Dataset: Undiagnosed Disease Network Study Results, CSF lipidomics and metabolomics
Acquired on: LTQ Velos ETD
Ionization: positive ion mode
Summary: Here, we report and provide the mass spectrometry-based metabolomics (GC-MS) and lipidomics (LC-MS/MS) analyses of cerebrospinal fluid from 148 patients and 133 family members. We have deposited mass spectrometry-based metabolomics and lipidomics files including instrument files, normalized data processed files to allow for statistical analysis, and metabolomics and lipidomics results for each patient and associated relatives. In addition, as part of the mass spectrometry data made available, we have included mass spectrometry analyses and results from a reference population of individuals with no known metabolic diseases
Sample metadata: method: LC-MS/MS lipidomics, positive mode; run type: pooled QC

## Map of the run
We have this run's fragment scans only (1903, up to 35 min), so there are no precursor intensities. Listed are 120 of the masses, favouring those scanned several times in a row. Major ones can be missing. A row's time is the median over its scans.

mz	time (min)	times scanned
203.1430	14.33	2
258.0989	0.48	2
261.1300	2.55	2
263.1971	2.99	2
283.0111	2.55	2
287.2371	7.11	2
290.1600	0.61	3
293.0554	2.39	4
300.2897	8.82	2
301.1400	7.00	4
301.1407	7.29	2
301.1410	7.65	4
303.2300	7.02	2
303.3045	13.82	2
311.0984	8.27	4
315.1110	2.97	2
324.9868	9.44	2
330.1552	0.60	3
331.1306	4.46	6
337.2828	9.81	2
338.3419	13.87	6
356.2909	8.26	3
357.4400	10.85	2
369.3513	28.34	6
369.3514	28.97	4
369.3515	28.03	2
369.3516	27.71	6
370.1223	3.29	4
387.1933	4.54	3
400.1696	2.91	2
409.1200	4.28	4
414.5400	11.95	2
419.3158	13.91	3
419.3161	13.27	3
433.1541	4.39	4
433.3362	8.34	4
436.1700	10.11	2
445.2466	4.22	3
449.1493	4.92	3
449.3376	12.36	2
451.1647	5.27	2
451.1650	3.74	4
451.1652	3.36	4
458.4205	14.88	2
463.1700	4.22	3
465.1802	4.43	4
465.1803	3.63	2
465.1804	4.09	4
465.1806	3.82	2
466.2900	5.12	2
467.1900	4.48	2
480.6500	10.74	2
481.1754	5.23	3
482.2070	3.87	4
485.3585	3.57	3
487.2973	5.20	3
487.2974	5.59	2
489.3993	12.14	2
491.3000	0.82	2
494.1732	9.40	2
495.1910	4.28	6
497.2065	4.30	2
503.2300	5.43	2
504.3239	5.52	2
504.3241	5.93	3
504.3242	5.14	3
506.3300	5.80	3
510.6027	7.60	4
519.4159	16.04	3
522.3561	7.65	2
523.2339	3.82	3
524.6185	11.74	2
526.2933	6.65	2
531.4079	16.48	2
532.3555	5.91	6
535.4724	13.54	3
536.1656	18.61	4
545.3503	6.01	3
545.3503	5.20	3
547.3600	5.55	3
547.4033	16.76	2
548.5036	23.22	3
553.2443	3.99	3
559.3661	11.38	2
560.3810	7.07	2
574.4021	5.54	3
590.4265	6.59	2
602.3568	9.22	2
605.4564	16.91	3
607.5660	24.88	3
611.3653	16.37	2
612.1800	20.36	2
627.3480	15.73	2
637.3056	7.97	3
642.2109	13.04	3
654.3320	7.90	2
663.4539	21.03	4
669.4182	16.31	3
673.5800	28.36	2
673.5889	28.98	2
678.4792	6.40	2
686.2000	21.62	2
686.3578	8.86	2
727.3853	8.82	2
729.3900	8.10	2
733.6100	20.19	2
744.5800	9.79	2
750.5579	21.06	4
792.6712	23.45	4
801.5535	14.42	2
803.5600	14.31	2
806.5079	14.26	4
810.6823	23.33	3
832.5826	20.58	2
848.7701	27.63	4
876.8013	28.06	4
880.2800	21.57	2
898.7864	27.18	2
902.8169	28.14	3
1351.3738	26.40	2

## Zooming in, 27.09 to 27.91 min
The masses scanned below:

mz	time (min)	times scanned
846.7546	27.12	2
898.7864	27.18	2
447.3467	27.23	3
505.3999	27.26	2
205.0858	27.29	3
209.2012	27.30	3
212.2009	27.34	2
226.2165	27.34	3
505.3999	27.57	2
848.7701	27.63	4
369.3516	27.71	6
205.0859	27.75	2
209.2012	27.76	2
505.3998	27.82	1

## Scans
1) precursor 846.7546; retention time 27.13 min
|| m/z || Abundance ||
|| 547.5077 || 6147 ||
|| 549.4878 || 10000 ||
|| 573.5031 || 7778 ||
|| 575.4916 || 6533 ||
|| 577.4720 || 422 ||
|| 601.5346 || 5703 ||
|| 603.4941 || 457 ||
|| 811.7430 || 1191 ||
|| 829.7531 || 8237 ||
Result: Best ion formula, uncertain: C53H100NO6+. This scan alone may not settle the call.
Peak formulas, by exact mass: 547.5077 C36H67O3+; 549.4878 C35H65O4+; 575.4916 C36H65NO4+•; 811.7430 C53H97NO4+•; 829.7531 C53H99NO5+•

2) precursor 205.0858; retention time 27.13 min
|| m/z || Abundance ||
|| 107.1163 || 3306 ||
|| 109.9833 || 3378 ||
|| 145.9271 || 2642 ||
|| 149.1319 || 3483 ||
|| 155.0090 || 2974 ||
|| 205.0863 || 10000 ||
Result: Best ion formula, uncertain: C12H13O3+.

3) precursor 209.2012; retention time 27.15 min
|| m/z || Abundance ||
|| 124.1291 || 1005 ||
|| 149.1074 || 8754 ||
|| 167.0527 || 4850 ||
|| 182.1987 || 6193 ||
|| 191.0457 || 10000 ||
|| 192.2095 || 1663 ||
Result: Composition C13H25N2+; not identified further. This scan alone may not settle the call. Much of the strong signal is not assigned to this ion.

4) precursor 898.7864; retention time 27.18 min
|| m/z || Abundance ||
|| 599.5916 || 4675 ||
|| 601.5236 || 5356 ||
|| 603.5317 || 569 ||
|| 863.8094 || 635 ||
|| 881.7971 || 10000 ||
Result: Best ion formula, uncertain: C57H104NO6+.

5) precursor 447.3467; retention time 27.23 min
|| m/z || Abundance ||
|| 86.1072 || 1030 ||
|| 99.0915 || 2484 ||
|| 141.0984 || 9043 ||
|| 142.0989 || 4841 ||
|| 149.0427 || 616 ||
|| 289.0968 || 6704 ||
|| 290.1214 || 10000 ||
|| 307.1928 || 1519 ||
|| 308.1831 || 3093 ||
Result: Best ion formula, uncertain: C28H47O4+. This scan alone may not settle the call. Much of the strong signal is not assigned to this ion.

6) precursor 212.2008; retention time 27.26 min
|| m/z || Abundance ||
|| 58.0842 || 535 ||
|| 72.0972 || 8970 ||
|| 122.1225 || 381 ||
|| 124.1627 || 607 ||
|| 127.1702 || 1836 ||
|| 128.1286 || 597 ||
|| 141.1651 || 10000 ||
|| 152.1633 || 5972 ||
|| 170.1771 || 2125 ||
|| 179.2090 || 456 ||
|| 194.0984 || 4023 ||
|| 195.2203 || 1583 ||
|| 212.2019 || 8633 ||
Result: Best ion formula, uncertain: C13H26NO+. This scan alone may not settle the call.

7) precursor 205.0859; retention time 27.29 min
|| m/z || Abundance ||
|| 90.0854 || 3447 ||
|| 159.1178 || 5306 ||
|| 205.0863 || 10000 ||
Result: Best ion formula, uncertain: C12H13O3+. This scan alone may not settle the call.

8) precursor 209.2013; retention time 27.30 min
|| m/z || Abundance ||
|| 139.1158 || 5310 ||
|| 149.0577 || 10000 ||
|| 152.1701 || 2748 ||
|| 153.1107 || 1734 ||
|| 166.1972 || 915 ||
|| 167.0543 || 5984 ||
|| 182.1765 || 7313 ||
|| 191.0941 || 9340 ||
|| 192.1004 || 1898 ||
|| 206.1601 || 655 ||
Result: Best ion formula, uncertain: C13H25N2+. This scan alone may not settle the call.

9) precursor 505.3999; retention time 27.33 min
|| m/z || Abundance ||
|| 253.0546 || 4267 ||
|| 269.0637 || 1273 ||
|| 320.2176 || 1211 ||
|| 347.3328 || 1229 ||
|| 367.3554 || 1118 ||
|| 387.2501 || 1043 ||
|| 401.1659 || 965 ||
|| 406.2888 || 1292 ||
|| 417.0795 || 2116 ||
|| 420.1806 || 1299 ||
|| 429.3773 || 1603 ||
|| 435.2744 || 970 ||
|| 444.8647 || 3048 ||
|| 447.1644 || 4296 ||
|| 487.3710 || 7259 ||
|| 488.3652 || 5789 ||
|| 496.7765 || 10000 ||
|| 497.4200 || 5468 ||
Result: Best ion formula, uncertain: C30H53N2O4+. This scan alone may not settle the call.

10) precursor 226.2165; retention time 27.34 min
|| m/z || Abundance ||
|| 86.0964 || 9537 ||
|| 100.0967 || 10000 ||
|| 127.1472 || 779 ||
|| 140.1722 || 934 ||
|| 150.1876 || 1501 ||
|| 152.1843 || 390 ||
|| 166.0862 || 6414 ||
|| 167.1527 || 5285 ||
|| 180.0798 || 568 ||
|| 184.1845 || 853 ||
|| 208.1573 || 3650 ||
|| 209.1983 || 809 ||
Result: Best ion formula, uncertain: C14H28NO+. This scan alone may not settle the call.

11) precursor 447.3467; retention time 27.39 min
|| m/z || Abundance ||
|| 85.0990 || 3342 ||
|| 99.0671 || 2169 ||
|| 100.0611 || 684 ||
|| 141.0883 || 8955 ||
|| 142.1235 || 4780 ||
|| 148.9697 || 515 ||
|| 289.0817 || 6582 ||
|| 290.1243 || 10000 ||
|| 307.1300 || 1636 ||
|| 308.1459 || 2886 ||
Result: Best ion formula, uncertain: C28H47O4+. This scan alone may not settle the call. Much of the strong signal is not assigned to this ion.

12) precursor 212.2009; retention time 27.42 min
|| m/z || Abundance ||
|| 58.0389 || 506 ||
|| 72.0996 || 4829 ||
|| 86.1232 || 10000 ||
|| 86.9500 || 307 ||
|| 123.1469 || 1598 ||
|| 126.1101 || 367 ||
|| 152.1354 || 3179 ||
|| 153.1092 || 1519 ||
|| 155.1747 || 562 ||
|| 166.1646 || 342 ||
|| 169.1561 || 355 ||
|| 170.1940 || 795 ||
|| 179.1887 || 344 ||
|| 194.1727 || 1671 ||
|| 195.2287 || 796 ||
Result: Best ion formula, uncertain: C13H26NO+. Much of the strong signal is not assigned to this ion.

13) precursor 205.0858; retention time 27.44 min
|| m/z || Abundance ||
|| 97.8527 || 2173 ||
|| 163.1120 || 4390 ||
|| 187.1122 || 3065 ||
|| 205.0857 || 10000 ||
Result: Best ion formula, uncertain: C12H13O3+.

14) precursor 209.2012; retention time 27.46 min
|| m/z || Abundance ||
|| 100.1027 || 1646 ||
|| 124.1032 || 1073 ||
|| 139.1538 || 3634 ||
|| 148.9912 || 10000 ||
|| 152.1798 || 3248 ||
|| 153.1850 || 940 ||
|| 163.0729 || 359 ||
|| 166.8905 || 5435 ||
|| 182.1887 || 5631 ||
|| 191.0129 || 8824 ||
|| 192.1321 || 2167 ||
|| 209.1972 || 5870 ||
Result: Composition C13H25N2+; not identified further. This scan alone may not settle the call. Much of the strong signal is not assigned to this ion.

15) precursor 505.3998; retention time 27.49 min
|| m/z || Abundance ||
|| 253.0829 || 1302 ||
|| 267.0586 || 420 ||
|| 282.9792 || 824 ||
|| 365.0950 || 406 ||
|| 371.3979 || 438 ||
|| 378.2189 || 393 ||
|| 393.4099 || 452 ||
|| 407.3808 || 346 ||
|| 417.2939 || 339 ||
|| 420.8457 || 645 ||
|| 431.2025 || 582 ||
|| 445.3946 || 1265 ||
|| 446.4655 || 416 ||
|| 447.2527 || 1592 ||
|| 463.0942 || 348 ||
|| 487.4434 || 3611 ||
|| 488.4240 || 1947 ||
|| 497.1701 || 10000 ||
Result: Best ion formula, uncertain: C30H53N2O4+. This scan alone may not settle the call. Much of the strong signal is not assigned to this ion.

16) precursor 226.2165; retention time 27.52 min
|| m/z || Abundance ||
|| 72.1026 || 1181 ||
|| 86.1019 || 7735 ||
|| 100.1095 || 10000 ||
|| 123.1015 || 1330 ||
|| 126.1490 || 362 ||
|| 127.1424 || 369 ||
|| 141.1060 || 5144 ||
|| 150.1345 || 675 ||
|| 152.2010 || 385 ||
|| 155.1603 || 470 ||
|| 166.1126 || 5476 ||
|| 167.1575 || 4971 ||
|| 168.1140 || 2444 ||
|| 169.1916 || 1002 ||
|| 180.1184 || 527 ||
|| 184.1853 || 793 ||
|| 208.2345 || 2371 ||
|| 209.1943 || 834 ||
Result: Best ion formula, uncertain: C14H28NO+. This scan alone may not settle the call. Much of the strong signal is not assigned to this ion.

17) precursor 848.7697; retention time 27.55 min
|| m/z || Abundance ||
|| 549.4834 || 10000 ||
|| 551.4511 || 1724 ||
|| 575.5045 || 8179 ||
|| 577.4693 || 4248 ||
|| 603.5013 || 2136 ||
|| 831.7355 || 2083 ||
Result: Composition C53H102NO6+; not identified further.

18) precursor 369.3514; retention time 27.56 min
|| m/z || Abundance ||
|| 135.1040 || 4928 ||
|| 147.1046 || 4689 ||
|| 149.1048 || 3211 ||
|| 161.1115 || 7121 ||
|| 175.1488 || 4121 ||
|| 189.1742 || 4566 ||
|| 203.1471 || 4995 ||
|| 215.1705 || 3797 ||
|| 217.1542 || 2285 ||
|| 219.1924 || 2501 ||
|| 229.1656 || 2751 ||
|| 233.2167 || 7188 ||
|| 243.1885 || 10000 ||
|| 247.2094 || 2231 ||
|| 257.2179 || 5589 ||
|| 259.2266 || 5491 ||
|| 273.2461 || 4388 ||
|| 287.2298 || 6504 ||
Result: Composition C27H45+; not identified further. This scan alone may not settle the call. Much of the strong signal is not assigned to this ion.

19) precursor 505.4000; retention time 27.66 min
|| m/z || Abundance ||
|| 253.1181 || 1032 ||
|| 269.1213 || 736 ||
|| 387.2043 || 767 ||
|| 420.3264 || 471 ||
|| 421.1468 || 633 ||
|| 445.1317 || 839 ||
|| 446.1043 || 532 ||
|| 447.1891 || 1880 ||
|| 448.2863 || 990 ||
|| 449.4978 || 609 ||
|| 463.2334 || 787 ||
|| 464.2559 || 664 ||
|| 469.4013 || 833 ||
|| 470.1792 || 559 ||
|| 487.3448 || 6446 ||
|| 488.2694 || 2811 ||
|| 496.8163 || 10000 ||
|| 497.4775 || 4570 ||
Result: Best ion formula, uncertain: C30H53N2O4+. This scan alone may not settle the call. Much of the strong signal is not assigned to this ion.

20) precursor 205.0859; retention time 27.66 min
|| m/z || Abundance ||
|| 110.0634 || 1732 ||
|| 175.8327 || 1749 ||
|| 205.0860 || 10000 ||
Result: Best ion formula, uncertain: C12H13O3+. This scan alone may not settle the call.

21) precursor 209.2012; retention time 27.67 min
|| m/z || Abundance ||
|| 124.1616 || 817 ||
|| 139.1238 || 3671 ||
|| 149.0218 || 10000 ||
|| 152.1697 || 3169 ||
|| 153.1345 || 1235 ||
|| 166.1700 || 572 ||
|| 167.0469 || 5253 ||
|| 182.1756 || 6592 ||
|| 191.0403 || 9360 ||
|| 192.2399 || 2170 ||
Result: Composition C13H25N2+; not identified further. This scan alone may not settle the call. Much of the strong signal is not assigned to this ion.

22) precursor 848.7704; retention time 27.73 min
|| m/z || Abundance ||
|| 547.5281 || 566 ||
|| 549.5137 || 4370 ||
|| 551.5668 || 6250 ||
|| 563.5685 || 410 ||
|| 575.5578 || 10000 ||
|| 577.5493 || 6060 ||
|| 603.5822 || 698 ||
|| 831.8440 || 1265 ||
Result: Composition C53H102NO6+; not identified further. This scan alone may not settle the call.

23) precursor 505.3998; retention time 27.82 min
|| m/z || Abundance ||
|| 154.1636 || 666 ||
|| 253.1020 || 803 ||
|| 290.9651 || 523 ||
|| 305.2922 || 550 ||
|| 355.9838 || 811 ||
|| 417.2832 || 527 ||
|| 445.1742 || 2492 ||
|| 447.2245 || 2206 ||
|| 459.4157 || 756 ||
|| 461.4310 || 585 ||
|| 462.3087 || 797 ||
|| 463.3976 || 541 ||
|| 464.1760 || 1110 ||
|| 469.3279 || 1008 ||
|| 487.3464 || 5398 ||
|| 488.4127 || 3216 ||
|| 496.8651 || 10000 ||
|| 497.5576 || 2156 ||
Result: Best ion formula, uncertain: C30H53N2O4+. This scan alone may not settle the call. Much of the strong signal is not assigned to this ion.

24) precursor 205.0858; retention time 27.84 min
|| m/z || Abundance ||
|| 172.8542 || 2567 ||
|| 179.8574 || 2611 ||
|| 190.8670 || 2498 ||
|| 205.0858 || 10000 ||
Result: Best ion formula, uncertain: C12H13O3+.

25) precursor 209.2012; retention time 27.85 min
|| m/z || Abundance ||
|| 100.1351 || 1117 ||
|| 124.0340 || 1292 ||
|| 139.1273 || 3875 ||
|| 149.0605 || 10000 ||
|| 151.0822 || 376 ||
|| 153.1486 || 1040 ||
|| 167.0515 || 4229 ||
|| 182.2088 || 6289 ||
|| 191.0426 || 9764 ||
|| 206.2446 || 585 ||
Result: Composition C13H25N2+; not identified further. This scan alone may not settle the call. Much of the strong signal is not assigned to this ion.

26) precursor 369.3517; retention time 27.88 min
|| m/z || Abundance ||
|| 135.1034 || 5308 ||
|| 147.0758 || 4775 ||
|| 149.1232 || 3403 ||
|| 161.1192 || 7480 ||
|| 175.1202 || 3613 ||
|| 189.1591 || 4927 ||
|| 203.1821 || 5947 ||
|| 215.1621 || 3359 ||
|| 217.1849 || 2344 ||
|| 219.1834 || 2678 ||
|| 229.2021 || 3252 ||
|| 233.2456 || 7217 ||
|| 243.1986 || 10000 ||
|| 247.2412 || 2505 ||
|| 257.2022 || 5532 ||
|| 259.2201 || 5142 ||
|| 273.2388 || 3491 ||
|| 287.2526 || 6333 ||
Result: Composition C27H45+; not identified further. This scan alone may not settle the call. Much of the strong signal is not assigned to this ion.

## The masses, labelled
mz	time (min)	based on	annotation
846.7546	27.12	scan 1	tentatively C53H100NO6+
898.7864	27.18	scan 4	tentatively C57H104NO6+
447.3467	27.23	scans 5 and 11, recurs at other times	tentatively C28H47O4+ (the spectrum may be mixed) (perhaps background, or a peak's tail)
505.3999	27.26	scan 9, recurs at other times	tentatively C30H53N2O4+ (perhaps background, or a peak's tail)
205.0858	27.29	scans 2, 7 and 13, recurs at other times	tentatively C12H13O3+ (perhaps background, or a peak's tail)
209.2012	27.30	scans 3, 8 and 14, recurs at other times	probably C13H25N2+ (the spectrum may be mixed) (perhaps background, or a peak's tail)
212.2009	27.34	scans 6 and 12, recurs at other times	tentatively C13H26NO+ (perhaps background, or a peak's tail)
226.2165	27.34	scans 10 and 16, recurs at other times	tentatively C14H28NO+ (perhaps background, or a peak's tail)
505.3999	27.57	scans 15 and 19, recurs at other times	tentatively C30H53N2O4+ (the spectrum may be mixed) (perhaps background, or a peak's tail)
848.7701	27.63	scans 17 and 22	probably C53H102NO6+
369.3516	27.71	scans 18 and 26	probably C27H45+ (the spectrum may be mixed)
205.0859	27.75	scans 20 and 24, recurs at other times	tentatively C12H13O3+ (perhaps background, or a peak's tail)
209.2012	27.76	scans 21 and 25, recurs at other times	probably C13H25N2+ (the spectrum may be mixed) (perhaps background, or a peak's tail)
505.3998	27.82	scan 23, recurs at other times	tentatively C30H53N2O4+ (the spectrum may be mixed) (perhaps background, or a peak's tail)